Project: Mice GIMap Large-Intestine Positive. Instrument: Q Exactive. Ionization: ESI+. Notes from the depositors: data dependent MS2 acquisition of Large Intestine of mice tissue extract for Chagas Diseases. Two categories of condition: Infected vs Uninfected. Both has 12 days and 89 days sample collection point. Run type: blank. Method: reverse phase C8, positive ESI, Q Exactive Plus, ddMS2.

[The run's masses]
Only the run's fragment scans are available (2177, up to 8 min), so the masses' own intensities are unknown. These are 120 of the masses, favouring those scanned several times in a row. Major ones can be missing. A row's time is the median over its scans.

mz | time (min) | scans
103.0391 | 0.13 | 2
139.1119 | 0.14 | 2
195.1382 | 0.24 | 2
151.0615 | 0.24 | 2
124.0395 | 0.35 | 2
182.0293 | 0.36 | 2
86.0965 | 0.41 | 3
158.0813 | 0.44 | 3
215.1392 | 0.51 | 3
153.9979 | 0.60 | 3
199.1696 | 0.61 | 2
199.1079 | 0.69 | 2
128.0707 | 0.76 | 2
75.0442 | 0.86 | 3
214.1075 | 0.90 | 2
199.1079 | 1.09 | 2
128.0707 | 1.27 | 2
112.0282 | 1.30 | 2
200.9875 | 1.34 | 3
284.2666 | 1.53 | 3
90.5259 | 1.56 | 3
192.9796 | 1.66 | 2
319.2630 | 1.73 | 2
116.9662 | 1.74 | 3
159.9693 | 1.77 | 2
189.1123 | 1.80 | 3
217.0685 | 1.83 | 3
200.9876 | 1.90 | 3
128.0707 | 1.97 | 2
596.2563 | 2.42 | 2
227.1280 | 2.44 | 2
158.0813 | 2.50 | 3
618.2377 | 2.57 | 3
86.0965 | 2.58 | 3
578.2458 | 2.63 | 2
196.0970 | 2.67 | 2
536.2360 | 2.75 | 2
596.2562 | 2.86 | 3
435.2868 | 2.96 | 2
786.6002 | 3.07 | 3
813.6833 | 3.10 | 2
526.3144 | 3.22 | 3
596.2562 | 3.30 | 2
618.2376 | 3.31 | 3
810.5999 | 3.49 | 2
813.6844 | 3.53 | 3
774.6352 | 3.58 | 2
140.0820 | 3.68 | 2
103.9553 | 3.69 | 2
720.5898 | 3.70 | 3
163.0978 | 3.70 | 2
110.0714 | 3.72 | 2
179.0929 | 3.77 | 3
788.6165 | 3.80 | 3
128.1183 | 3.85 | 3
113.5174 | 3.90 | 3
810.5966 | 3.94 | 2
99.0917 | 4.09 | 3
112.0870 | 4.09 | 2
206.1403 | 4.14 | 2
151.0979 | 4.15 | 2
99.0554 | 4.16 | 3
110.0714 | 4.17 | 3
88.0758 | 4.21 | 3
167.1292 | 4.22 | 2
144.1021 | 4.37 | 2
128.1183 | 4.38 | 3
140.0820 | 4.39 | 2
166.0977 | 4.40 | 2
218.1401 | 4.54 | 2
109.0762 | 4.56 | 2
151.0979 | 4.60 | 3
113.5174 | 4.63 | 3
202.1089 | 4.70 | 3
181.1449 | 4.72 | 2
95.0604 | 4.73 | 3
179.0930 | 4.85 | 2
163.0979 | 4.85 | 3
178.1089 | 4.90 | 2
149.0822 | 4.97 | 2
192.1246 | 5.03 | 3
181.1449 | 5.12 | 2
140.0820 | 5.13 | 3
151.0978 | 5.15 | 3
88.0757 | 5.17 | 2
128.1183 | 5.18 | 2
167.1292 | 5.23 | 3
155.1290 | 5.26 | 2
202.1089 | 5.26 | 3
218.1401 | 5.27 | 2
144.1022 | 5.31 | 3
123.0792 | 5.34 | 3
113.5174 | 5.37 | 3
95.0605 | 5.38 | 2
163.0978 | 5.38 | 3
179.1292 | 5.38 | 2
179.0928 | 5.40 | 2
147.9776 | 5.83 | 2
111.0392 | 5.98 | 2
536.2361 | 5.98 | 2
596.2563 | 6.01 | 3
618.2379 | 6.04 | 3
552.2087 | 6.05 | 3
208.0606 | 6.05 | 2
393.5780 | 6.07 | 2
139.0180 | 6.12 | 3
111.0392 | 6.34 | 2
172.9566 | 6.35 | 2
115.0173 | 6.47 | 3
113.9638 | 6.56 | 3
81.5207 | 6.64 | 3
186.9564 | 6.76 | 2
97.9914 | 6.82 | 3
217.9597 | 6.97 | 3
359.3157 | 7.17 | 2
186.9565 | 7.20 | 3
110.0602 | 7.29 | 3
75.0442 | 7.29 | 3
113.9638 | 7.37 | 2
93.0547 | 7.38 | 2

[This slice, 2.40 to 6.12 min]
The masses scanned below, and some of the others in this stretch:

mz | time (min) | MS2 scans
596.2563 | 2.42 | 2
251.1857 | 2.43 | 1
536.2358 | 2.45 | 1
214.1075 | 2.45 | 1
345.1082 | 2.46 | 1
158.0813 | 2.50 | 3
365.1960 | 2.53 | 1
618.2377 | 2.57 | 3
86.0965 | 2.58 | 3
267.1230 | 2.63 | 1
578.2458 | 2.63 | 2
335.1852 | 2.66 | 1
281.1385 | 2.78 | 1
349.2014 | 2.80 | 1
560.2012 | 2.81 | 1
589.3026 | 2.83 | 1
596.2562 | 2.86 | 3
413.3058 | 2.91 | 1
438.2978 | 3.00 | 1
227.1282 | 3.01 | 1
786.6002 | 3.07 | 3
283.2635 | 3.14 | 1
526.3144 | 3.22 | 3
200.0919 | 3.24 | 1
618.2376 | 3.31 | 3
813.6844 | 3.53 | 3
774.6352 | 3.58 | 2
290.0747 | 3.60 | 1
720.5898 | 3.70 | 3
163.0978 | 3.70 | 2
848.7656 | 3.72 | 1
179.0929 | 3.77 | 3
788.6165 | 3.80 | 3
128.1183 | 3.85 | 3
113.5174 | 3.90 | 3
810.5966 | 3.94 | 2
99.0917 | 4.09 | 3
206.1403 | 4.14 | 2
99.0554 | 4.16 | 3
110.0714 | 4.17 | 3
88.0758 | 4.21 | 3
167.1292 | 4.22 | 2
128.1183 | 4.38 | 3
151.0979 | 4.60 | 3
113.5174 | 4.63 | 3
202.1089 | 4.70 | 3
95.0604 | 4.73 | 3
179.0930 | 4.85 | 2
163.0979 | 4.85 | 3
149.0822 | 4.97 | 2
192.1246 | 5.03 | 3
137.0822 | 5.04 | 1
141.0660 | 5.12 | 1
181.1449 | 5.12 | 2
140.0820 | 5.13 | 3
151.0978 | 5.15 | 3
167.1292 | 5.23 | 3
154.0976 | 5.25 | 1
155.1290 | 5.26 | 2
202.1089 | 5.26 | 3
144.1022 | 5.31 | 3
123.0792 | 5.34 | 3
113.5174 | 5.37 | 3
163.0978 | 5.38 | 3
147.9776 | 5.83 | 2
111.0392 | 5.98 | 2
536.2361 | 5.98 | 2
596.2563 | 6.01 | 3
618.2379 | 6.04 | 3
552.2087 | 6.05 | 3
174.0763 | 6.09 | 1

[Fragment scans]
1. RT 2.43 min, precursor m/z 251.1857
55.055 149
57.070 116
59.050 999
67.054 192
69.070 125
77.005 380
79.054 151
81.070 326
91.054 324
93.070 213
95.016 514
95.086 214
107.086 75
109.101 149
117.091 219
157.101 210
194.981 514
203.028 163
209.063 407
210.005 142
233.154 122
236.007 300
Tentative composition C12H27O5+.
Possible structures for C12H26O5 [M+H]+ (probability): Tetrapropylene glycol, CC(O)COC(C)COC(C)COC(C)CO (0.16); CC(O)COC(C)COCC(C)OCC(C)O (0.03); other (0.81)
Peaks: 55.055 = C4H7+; 57.070 = C4H9+ (C8H18O5 lost); 59.050 = C3H7O+ (C9H20O4 lost); 67.054 = C5H7+; 69.070 = C5H9+; 79.054 = C6H7+; 81.070 = C6H9+; 91.054 = C7H7+; 93.070 = C7H9+; 95.086 = C7H11+; 107.086 = C8H11+; 109.101 = C8H13+; 117.091 = C6H13O2+ (C6H14O3 lost)

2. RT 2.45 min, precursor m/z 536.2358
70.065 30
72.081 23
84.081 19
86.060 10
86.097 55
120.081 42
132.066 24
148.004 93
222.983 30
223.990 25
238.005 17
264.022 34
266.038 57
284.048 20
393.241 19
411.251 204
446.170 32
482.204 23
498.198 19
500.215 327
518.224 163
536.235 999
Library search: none. Formula: undetermined. Precursor loses 2 H2O to 500.215. Low-mass fragments fit 132.066 C5H10NO3+, 120.081 C8H10N+, 86.097 C5H12N+, 84.081 C5H10N+, 72.081 C4H10N+, 70.065 C4H8N+. Possible markers: 86.097 (leucine or isoleucine immonium).

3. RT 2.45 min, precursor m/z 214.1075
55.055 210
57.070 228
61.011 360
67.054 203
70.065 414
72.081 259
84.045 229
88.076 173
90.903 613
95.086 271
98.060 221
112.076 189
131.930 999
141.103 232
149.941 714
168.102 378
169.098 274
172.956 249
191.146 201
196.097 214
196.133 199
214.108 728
Tentative composition C10H16NO4+.

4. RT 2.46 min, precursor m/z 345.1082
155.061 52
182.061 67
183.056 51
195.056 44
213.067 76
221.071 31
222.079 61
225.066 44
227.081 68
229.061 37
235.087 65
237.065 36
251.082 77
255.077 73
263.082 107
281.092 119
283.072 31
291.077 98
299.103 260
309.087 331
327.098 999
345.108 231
C17H17N2O6+; most likely C17H16N2O6 as [M+H]+. No structure assigned.
Possible structures for C17H16N2O6 [M+H]+ (probability): O=C(O)c1cc2c([nH]c3ccccc32)c(C(=O)CC(O)C(O)CO)n1 (in silico) (0.11); O=Cc1cc2c([nH]c3ccccc32)c(C(=O)C(O)C(O)C(O)CO)n1 (in silico) (0.03); other (0.86)
Peaks: 155.061 = C10H7N2+ (C7H10O6 lost); 182.061 = C12H8NO+ (C5H9NO5 lost); 183.056 = C11H7N2O+ (C6H10O5 lost); 195.056 = C12H7N2O+ (C5H10O5 lost); 213.067 = C12H9N2O2+ (C5H8O4 lost); 225.066 = C13H9N2O2+ (C4H8O4 lost); 227.081 = C13H11N2O2+ (C4H6O4 lost); 235.087 = C15H11N2O+ (C2H6O5 lost); 251.082 = C15H11N2O2+ (C2H6O4 lost); 255.077 = C14H11N2O3+ (C3H6O3 lost); 263.082 = C16H11N2O2+; 281.092 = C16H13N2O3+ (CH2O2 + H2O lost); 291.077 = C17H11N2O3+ (3 H2O lost); 299.103 = C16H15N2O4+ (CH2O2 lost); 309.087 = C17H13N2O4+ (2 H2O lost); 327.098 = C17H15N2O5+ (H2O lost); 345.108 = C17H17N2O6+ (precursor)

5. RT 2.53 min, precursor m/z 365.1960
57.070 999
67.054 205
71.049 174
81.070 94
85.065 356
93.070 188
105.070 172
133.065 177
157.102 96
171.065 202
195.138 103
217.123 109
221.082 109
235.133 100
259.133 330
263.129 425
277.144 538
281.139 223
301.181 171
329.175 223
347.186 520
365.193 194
C20H29O6+; most likely C20H28O6 as [M+H]+. No structure assigned.
Possible structures for C20H28O6 [M+H]+ (probability): CC(C)=CCC1(O)C(=O)C(C(=O)C(C)C)=C(O)C2=C1OC(C(C)(C)O)C2 (0.07); CC(C)C(=O)C1=C(O)C2(O)C(=O)CC3C(C)(C)C(C(C)(C)O)CC32C1=O (0.05); CC(C)=CCC1(O)C(=O)C(C(=O)C(C)C)=C(O)C2=C1OC(C)(C)C(O)C2 (0.05); other (0.83)
Peaks: 57.070 = C4H9+; 67.054 = C5H7+; 71.049 = C4H7O+; 81.070 = C6H9+; 85.065 = C5H9O+; 93.070 = C7H9+; 105.070 = C8H9+; 133.065 = C9H9O+; 157.102 = C12H13+; 171.065 = C8H11O4+ (C12H18O2 lost); 195.138 = C12H19O2+ (C8H10O4 lost); 217.123 = C14H17O2+ (C6H12O4 lost); 221.082 = C12H13O4+ (C8H16O2 lost); 235.133 = C14H19O3+ (C6H10O3 lost); 259.133 = C16H19O3+ (C4H10O3 lost); 263.129 = C15H19O4+ (C5H10O2 lost); 277.144 = C16H21O4+ (C4H8O2 lost); 281.139 = C15H21O5+ (C5H8O lost); 329.175 = C20H25O4+ (2 H2O lost); 347.186 = C20H27O5+ (H2O lost); 365.193 = C20H29O6+ (precursor)

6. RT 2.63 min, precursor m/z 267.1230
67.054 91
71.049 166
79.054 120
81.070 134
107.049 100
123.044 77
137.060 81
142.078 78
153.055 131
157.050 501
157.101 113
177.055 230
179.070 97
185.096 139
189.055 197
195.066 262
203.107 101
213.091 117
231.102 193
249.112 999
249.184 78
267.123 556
Ion formula C14H19O5+; adduct and structure open.
Peaks: 67.054 = C5H7+; 71.049 = C4H7O+ (C10H12O4 lost); 79.054 = C6H7+ (C8H12O5 lost); 81.070 = C6H9+ (C8H10O5 lost); 107.049 = C7H7O+ (C7H12O4 lost); 123.044 = C7H7O2+ (C7H12O3 lost); 137.060 = C8H9O2+ (C6H10O3 lost); 153.055 = C8H9O3+ (C6H10O2 lost); 157.050 = C7H9O4+ (C7H10O lost); 157.101 = C12H13+ (C2H6O5 lost); 177.055 = C10H9O3+ (C4H10O2 lost); 179.070 = C10H11O3+ (C4H8O2 lost); 185.096 = C13H13O+; 189.055 = C11H9O3+; 195.066 = C10H11O4+ (C4H8O lost); 203.107 = C13H15O2+ (CH2O2 + H2O lost); 213.091 = C14H13O2+ (3 H2O lost); 231.102 = C14H15O3+ (2 H2O lost); 249.112 = C14H17O4+ (H2O lost); 267.123 = C14H19O5+ (precursor)

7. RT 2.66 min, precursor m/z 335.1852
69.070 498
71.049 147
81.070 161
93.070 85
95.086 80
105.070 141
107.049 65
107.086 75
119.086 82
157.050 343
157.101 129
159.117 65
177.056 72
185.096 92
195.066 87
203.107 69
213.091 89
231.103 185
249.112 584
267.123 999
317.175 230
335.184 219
Ion formula C19H27O5+; adduct and structure open.
Peaks: 69.070 = C5H9+; 71.049 = C4H7O+; 81.070 = C6H9+; 93.070 = C7H9+; 95.086 = C7H11+; 105.070 = C8H9+; 107.049 = C7H7O+; 107.086 = C8H11+; 119.086 = C9H11+; 157.050 = C7H9O4+ (C12H18O lost); 157.101 = C12H13+ (C7H14O5 lost); 159.117 = C12H15+ (C7H12O5 lost); 177.056 = C10H9O3+ (C9H18O2 lost); 185.096 = C13H13O+ (C6H14O4 lost); 195.066 = C10H11O4+ (C9H16O lost); 203.107 = C13H15O2+ (C6H12O3 lost); 231.103 = C14H15O3+ (C5H12O2 lost); 249.112 = C14H17O4+ (C5H10O lost); 267.123 = C14H19O5+ (C5H8 lost); 317.175 = C19H25O4+ (H2O lost); 335.184 = C19H27O5+ (precursor)

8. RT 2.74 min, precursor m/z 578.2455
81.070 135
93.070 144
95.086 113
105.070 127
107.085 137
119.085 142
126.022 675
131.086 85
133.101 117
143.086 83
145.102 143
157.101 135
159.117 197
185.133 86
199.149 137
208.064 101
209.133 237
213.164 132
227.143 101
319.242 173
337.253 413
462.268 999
Ion formula C26H44NO9S2+; adduct and structure open. Class: Steroids and steroid derivatives.
Peaks: 81.070 = C6H9+; 93.070 = C7H9+; 95.086 = C7H11+; 105.070 = C8H9+; 107.085 = C8H11+; 119.085 = C9H11+; 126.022 = C2H8NO3S+; 131.086 = C10H11+; 133.101 = C10H13+; 143.086 = C11H11+; 145.102 = C11H13+; 157.101 = C12H13+; 159.117 = C12H15+; 185.133 = C14H17+; 199.149 = C15H19+; 208.064 = C7H14NO4S+; 209.133 = C16H17+; 213.164 = C16H21+; 227.143 = C16H19O+; 319.242 = C24H31+; 337.253 = C24H33O+

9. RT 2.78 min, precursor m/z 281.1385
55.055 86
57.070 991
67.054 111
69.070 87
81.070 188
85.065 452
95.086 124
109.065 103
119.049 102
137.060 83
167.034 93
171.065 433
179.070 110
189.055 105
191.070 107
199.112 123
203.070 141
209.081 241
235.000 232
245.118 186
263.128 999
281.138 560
Ion formula C15H21O5+; adduct and structure open.
Peaks: 55.055 = C4H7+; 57.070 = C4H9+; 67.054 = C5H7+; 69.070 = C5H9+; 81.070 = C6H9+; 85.065 = C5H9O+ (C10H12O4 lost); 95.086 = C7H11+ (C8H10O5 lost); 109.065 = C7H9O+ (C8H12O4 lost); 119.049 = C8H7O+ (C7H14O4 lost); 137.060 = C8H9O2+ (C7H12O3 lost); 167.034 = C8H7O4+ (C7H14O lost); 171.065 = C8H11O4+ (C7H10O lost); 179.070 = C10H11O3+ (C5H10O2 lost); 191.070 = C11H11O3+ (C4H10O2 lost); 199.112 = C14H15O+; 203.070 = C12H11O3+; 209.081 = C11H13O4+ (C4H8O lost); 245.118 = C15H17O3+ (2 H2O lost); 263.128 = C15H19O4+ (H2O lost); 281.138 = C15H21O5+ (precursor)

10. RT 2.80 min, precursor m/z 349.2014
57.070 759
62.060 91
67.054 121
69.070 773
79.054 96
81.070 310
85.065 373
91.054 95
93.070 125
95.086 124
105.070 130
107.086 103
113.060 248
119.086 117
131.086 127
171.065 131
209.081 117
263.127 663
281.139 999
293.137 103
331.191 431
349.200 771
Ion formula C20H29O5+; adduct and structure open.
Peaks: 57.070 = C4H9+; 67.054 = C5H7+; 69.070 = C5H9+; 79.054 = C6H7+; 81.070 = C6H9+; 85.065 = C5H9O+; 91.054 = C7H7+; 93.070 = C7H9+; 95.086 = C7H11+; 105.070 = C8H9+; 107.086 = C8H11+; 113.060 = C6H9O2+; 119.086 = C9H11+; 131.086 = C10H11+; 171.065 = C8H11O4+ (C12H18O lost); 209.081 = C11H13O4+ (C9H16O lost); 263.127 = C15H19O4+ (C5H10O lost); 281.139 = C15H21O5+ (C5H8 lost); 331.191 = C20H27O4+ (H2O lost); 349.200 = C20H29O5+ (precursor)

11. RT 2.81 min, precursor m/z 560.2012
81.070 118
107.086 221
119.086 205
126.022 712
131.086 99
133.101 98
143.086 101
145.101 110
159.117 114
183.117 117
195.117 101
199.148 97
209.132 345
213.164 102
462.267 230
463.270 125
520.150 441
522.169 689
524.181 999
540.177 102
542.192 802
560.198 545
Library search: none. Formula candidates: C23H35N3O11P+, score 0.62. If right, neutral C23H34N3O11P, [M+H]+. If C23H35N3O11P+: peaks explained: 542.192 C23H33N3O10P+, 524.181 C23H31N3O9P+, 213.164 C16H21+, 209.132 C16H17+, 199.148 C15H19+, 195.117 C15H15+, 183.117 C14H15+, 159.117 C12H15+, 145.101 C11H13+, 143.086 C11H11+, 133.101 C10H13+, 131.086 C10H11+, 119.086 C9H11+, 107.086 C8H11+, 81.070 C6H9+. Precursor loses H2O to 542.192, 2 H2O to 524.181.

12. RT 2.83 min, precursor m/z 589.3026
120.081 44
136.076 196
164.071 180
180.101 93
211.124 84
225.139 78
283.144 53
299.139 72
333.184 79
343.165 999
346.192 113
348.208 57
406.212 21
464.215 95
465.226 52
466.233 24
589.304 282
C33H41N4O6+; most likely C33H40N4O6 as [M+H]+. No structure assigned.
Possible structures for C33H40N4O6 [M+H]+ (probability): C=CC1=C(C)C(CC2=NC(=Cc3[nH]c(CC4NC(=O)C(C)=C4CC)c(C)c3CCC(=O)O)C(CCC(=O)O)=C2C)NC1=O (0.59); other (0.41)
Peaks: 120.081 = C8H10N+; 136.076 = C8H10NO+; 164.071 = C9H10NO2+; 180.101 = C10H14NO2+; 211.124 = C14H15N2+; 225.139 = C15H17N2+; 283.144 = C17H19N2O2+; 299.139 = C17H19N2O3+; 343.165 = C19H23N2O4+; 346.192 = C22H24N3O+; 348.208 = C22H26N3O+; 589.304 = C33H41N4O6+ (precursor)

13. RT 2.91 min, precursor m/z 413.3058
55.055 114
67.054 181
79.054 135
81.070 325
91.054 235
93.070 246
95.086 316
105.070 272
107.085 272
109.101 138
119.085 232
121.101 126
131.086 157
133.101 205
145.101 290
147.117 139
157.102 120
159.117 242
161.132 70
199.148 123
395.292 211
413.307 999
Formula only (level 4): ion C27H41O3+; adduct uncertain.
Peaks: 55.055 = C4H7+; 67.054 = C5H7+; 79.054 = C6H7+; 81.070 = C6H9+; 91.054 = C7H7+; 93.070 = C7H9+; 95.086 = C7H11+; 105.070 = C8H9+; 107.085 = C8H11+; 109.101 = C8H13+; 119.085 = C9H11+; 121.101 = C9H13+; 131.086 = C10H11+; 133.101 = C10H13+; 145.101 = C11H13+; 147.117 = C11H15+; 157.102 = C12H13+; 159.117 = C12H15+; 161.132 = C12H17+; 199.148 = C15H19+; 413.307 = C27H41O3+ (precursor)

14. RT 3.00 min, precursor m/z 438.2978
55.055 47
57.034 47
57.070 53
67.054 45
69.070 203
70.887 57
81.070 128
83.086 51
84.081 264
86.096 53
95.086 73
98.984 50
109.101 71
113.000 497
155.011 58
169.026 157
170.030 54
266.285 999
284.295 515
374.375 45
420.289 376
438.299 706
Ion formula C21H45NO6P+; adduct and structure open.
Peaks: 55.055 = C4H7+; 57.034 = C3H5O+; 57.070 = C4H9+; 67.054 = C5H7+; 69.070 = C5H9+; 81.070 = C6H9+; 83.086 = C6H11+; 84.081 = C5H10N+; 86.096 = C5H12N+; 95.086 = C7H11+; 98.984 = H4O4P+; 109.101 = C8H13+; 113.000 = CH6O4P+; 155.011 = C3H8O5P+; 169.026 = C4H10O5P+; 266.285 = C18H36N+ (C3H9O6P lost); 284.295 = C18H38NO+ (C3H7O5P lost); 420.289 = C21H43NO5P+ (H2O lost); 438.299 = C21H45NO6P+ (precursor)

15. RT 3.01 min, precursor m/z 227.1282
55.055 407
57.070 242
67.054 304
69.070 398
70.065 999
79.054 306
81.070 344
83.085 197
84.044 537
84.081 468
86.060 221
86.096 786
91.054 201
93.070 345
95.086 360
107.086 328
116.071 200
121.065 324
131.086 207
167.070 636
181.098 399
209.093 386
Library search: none. Formula: undetermined. Precursor loses C5H8O4 to 95.086, C6H10O4 to 81.070. Low-mass fragments fit 121.065 C8H9O+, 107.086 C8H11+, 95.086 C7H11+, 93.070 C7H9+, 91.054 C7H7+, 86.096 C5H12N+, 84.081 C5H10N+, 83.085 C6H11+, 81.070 C6H9+, 79.054 C6H7+, 70.065 C4H8N+, 69.070 C5H9+, 67.054 C5H7+, 57.070 C4H9+, 55.055 C4H7+. Possible markers: 91.054 (benzyl or tropylium), 86.096 (leucine or isoleucine immonium), 84.081 (lysine or pipecolate immonium).

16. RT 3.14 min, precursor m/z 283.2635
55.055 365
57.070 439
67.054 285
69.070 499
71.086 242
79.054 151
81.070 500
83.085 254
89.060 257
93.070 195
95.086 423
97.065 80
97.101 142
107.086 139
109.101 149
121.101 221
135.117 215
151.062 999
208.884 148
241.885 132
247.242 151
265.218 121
Ion formula C18H35O2+; adduct and structure open.
Peaks: 55.055 = C4H7+; 57.070 = C4H9+; 67.054 = C5H7+; 69.070 = C5H9+; 71.086 = C5H11+; 79.054 = C6H7+; 81.070 = C6H9+; 83.085 = C6H11+; 93.070 = C7H9+; 95.086 = C7H11+ (C11H24O2 lost); 97.065 = C6H9O+ (C12H26O lost); 97.101 = C7H13+ (C11H22O2 lost); 107.086 = C8H11+; 109.101 = C8H13+ (C10H22O2 lost); 121.101 = C9H13+; 135.117 = C10H15+; 247.242 = C18H31+ (2 H2O lost)

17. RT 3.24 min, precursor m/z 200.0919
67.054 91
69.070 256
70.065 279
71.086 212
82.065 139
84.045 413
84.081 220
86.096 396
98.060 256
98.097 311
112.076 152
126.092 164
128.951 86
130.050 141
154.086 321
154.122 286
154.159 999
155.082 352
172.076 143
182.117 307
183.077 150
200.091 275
Ion formula C9H14NO4+; adduct and structure open.
Peaks: 67.054 = C5H7+ (C4H7NO4 lost); 69.070 = C5H9+ (C4H5NO4 lost); 70.065 = C4H8N+ (C5H6O4 lost); 71.086 = C5H11+ (C4H3NO4 lost); 82.065 = C5H8N+ (C4H6O4 lost); 84.045 = C4H6NO+ (C5H8O3 lost); 84.081 = C5H10N+ (C4H4O4 lost); 86.096 = C5H12N+ (C4H2O4 lost); 98.060 = C5H8NO+ (C4H6O3 lost); 98.097 = C6H12N+ (C3H2O4 lost); 112.076 = C6H10NO+ (C3H4O3 lost); 126.092 = C7H12NO+ (C2H2O3 lost); 130.050 = C5H8NO3+ (C4H6O lost); 154.086 = C8H12NO2+ (CH2O2 lost); 200.091 = C9H14NO4+ (precursor)

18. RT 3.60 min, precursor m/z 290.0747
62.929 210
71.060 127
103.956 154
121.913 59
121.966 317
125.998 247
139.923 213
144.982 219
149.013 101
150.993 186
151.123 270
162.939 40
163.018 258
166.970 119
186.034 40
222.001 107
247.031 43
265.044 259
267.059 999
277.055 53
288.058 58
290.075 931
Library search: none. Formula: undetermined. Low-mass fragments fit 71.060 C3H7N2+.

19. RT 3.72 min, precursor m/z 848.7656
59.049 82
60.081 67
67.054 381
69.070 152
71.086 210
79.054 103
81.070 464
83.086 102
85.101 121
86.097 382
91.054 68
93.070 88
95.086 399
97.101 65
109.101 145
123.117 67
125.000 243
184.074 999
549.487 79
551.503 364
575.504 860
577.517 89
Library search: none. Formula: undetermined. Low-mass fragments fit 123.117 C9H15+, 109.101 C8H13+, 97.101 C7H13+, 95.086 C7H11+, 93.070 C7H9+, 91.054 C7H7+, 86.097 C5H12N+, 85.101 C6H13+, 83.086 C6H11+, 81.070 C6H9+, 79.054 C6H7+, 71.086 C5H11+, 69.070 C5H9+, 67.054 C5H7+, 60.081 C3H10N+, 59.049 C3H7O+.

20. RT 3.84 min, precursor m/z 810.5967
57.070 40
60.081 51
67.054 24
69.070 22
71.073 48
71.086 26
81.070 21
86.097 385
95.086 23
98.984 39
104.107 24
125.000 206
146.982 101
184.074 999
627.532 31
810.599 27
Tentative composition C44H86NNaO8P+. This ion alone may not settle the call.
Peaks: 57.070 = C4H9+; 60.081 = C3H10N+; 86.097 = C5H12N+; 146.982 = C2H5NaO4P+; 810.599 = C44H86NNaO8P+ (precursor)

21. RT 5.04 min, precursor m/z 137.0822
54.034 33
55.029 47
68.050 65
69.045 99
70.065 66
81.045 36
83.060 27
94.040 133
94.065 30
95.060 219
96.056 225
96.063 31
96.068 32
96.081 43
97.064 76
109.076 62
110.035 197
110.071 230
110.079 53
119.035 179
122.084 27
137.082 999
Ion formula C6H9N4+; adduct and structure open.
Peaks: 54.034 = C3H4N+ (C3H5N3 lost); 55.029 = C2H3N2+ (C4H6N2 lost); 68.050 = C4H6N+ (C2H3N3 lost); 69.045 = C3H5N2+ (C3H4N2 lost); 70.065 = C4H8N+ (C2HN3 lost); 81.045 = C4H5N2+ (C2H4N2 lost); 83.060 = C4H7N2+ (C2H2N2 lost); 94.040 = C4H4N3+ (C2H5N lost); 95.060 = C5H7N2+ (CH2N2 lost); 96.056 = C4H6N3+ (C2H3N lost); 110.071 = C5H8N3+ (HCN lost); 137.082 = C6H9N4+ (precursor)

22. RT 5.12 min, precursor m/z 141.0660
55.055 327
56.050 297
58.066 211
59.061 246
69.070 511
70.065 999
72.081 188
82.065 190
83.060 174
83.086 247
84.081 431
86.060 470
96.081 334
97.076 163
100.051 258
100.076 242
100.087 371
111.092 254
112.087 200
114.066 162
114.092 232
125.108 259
Tentative composition C6H9N2O2+.
Peaks: 55.055 = C4H7+ (C2H2N2O2 lost); 56.050 = C3H6N+ (C3H3NO2 lost); 58.066 = C3H8N+ (C3HNO2 lost); 59.061 = C2H7N2+ (C4H2O2 lost); 69.070 = C5H9+ (CN2O2 lost); 70.065 = C4H8N+ (C2HNO2 lost); 82.065 = C5H8N+ (CHNO2 lost); 83.060 = C4H7N2+ (C2H2O2 lost); 86.060 = C4H8NO+ (C2HNO lost); 97.076 = C5H9N2+ (CO2 lost)

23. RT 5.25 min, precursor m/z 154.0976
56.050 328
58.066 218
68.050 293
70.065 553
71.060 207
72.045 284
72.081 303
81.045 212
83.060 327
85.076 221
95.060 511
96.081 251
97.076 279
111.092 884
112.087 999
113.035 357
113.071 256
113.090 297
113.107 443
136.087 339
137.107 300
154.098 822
Ion formula C7H12N3O+; adduct and structure open.
Peaks: 56.050 = C3H6N+ (C4H6N2O lost); 58.066 = C3H8N+ (C4H4N2O lost); 68.050 = C4H6N+ (C3H6N2O lost); 70.065 = C4H8N+ (C3H4N2O lost); 71.060 = C3H7N2+ (C4H5NO lost); 72.045 = C3H6NO+ (C4H6N2 lost); 72.081 = C4H10N+ (C3H2N2O lost); 81.045 = C4H5N2+ (C3H7NO lost); 83.060 = C4H7N2+ (C3H5NO lost); 85.076 = C4H9N2+ (C3H3NO lost); 95.060 = C5H7N2+ (C2H5NO lost); 96.081 = C6H10N+ (CH2N2O lost); 97.076 = C5H9N2+ (C2H3NO lost); 111.092 = C6H11N2+ (HNCO lost); 112.087 = C5H10N3+ (C2H2O lost); 113.071 = C5H9N2O+ (C2H3N lost); 136.087 = C7H10N3+ (H2O lost); 154.098 = C7H12N3O+ (precursor)

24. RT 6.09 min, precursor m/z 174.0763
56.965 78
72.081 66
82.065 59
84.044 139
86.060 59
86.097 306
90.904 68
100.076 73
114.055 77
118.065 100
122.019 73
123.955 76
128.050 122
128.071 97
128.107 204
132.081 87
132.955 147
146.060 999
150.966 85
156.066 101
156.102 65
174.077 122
Tentative composition C7H12NO4+. The call may need more than this one scan. Some main peaks are unassigned, so the spectrum may be mixed.

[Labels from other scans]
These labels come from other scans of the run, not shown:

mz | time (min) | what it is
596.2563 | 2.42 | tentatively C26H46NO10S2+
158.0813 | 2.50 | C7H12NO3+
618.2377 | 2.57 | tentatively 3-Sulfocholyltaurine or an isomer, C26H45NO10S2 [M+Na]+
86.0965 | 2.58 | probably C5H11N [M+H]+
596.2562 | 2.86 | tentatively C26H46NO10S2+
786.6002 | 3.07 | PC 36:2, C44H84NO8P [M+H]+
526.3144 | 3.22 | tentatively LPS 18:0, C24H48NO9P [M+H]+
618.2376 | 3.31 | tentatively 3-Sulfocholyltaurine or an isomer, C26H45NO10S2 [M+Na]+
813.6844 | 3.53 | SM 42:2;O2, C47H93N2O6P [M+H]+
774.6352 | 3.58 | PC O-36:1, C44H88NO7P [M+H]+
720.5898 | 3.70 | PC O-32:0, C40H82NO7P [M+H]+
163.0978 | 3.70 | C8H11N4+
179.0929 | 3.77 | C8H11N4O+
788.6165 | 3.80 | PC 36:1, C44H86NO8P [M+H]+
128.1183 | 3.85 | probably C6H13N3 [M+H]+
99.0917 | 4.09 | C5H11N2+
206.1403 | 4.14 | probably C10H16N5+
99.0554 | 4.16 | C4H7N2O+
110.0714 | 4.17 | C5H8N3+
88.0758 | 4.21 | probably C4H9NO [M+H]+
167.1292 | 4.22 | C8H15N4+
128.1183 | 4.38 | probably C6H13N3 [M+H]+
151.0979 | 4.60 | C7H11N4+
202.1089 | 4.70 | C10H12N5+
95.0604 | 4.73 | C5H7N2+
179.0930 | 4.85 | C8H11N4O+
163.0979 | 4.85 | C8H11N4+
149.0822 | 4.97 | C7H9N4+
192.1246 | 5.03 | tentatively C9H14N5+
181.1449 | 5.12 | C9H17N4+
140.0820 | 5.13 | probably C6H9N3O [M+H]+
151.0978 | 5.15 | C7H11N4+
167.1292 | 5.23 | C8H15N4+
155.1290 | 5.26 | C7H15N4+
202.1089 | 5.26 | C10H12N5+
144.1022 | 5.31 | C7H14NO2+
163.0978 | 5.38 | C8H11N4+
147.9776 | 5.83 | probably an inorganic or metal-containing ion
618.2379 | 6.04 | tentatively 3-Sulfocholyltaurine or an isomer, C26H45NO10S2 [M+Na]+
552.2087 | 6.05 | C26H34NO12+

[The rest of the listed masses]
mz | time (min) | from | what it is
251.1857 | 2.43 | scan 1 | tentatively C12H27O5+
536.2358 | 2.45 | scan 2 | no label
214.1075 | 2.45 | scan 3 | tentatively C10H16NO4+
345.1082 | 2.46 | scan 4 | probably C17H16N2O6 [M+H]+
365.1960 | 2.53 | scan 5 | probably C20H28O6 [M+H]+
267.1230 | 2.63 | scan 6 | C14H19O5+
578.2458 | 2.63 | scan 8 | C26H44NO9S2+
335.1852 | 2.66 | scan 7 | C19H27O5+
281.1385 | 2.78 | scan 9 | C15H21O5+
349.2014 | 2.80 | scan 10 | C20H29O5+
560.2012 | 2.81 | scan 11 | no label
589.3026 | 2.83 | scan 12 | probably C33H40N4O6 [M+H]+
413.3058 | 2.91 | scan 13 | C27H41O3+
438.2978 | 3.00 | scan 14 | C21H45NO6P+
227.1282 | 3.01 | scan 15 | no label
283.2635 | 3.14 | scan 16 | C18H35O2+
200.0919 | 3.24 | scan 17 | C9H14NO4+
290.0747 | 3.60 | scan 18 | no label
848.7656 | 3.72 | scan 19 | no label
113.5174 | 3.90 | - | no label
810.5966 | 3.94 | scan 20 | tentatively C44H86NNaO8P+
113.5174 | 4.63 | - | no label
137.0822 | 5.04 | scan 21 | C6H9N4+
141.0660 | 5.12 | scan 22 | tentatively C6H9N2O2+
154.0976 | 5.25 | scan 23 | C7H12N3O+
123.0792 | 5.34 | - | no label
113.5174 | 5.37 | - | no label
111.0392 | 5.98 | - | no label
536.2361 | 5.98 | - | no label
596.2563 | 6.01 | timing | probably [M+H]+ of the molecule that gives 618.2379 (tentatively 3-Sulfocholyltaurine or an isomer)
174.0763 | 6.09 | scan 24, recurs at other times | tentatively C7H12NO4+ (the spectrum may be mixed) (perhaps background, or a peak's tail)

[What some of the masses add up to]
- At 6.04 min, 2 masses probably come from one molecule, tentatively 3-Sulfocholyltaurine or an isomer (C26H45NO10S2): 618.2379 [M+Na]+ and 596.2563 [M+H]+.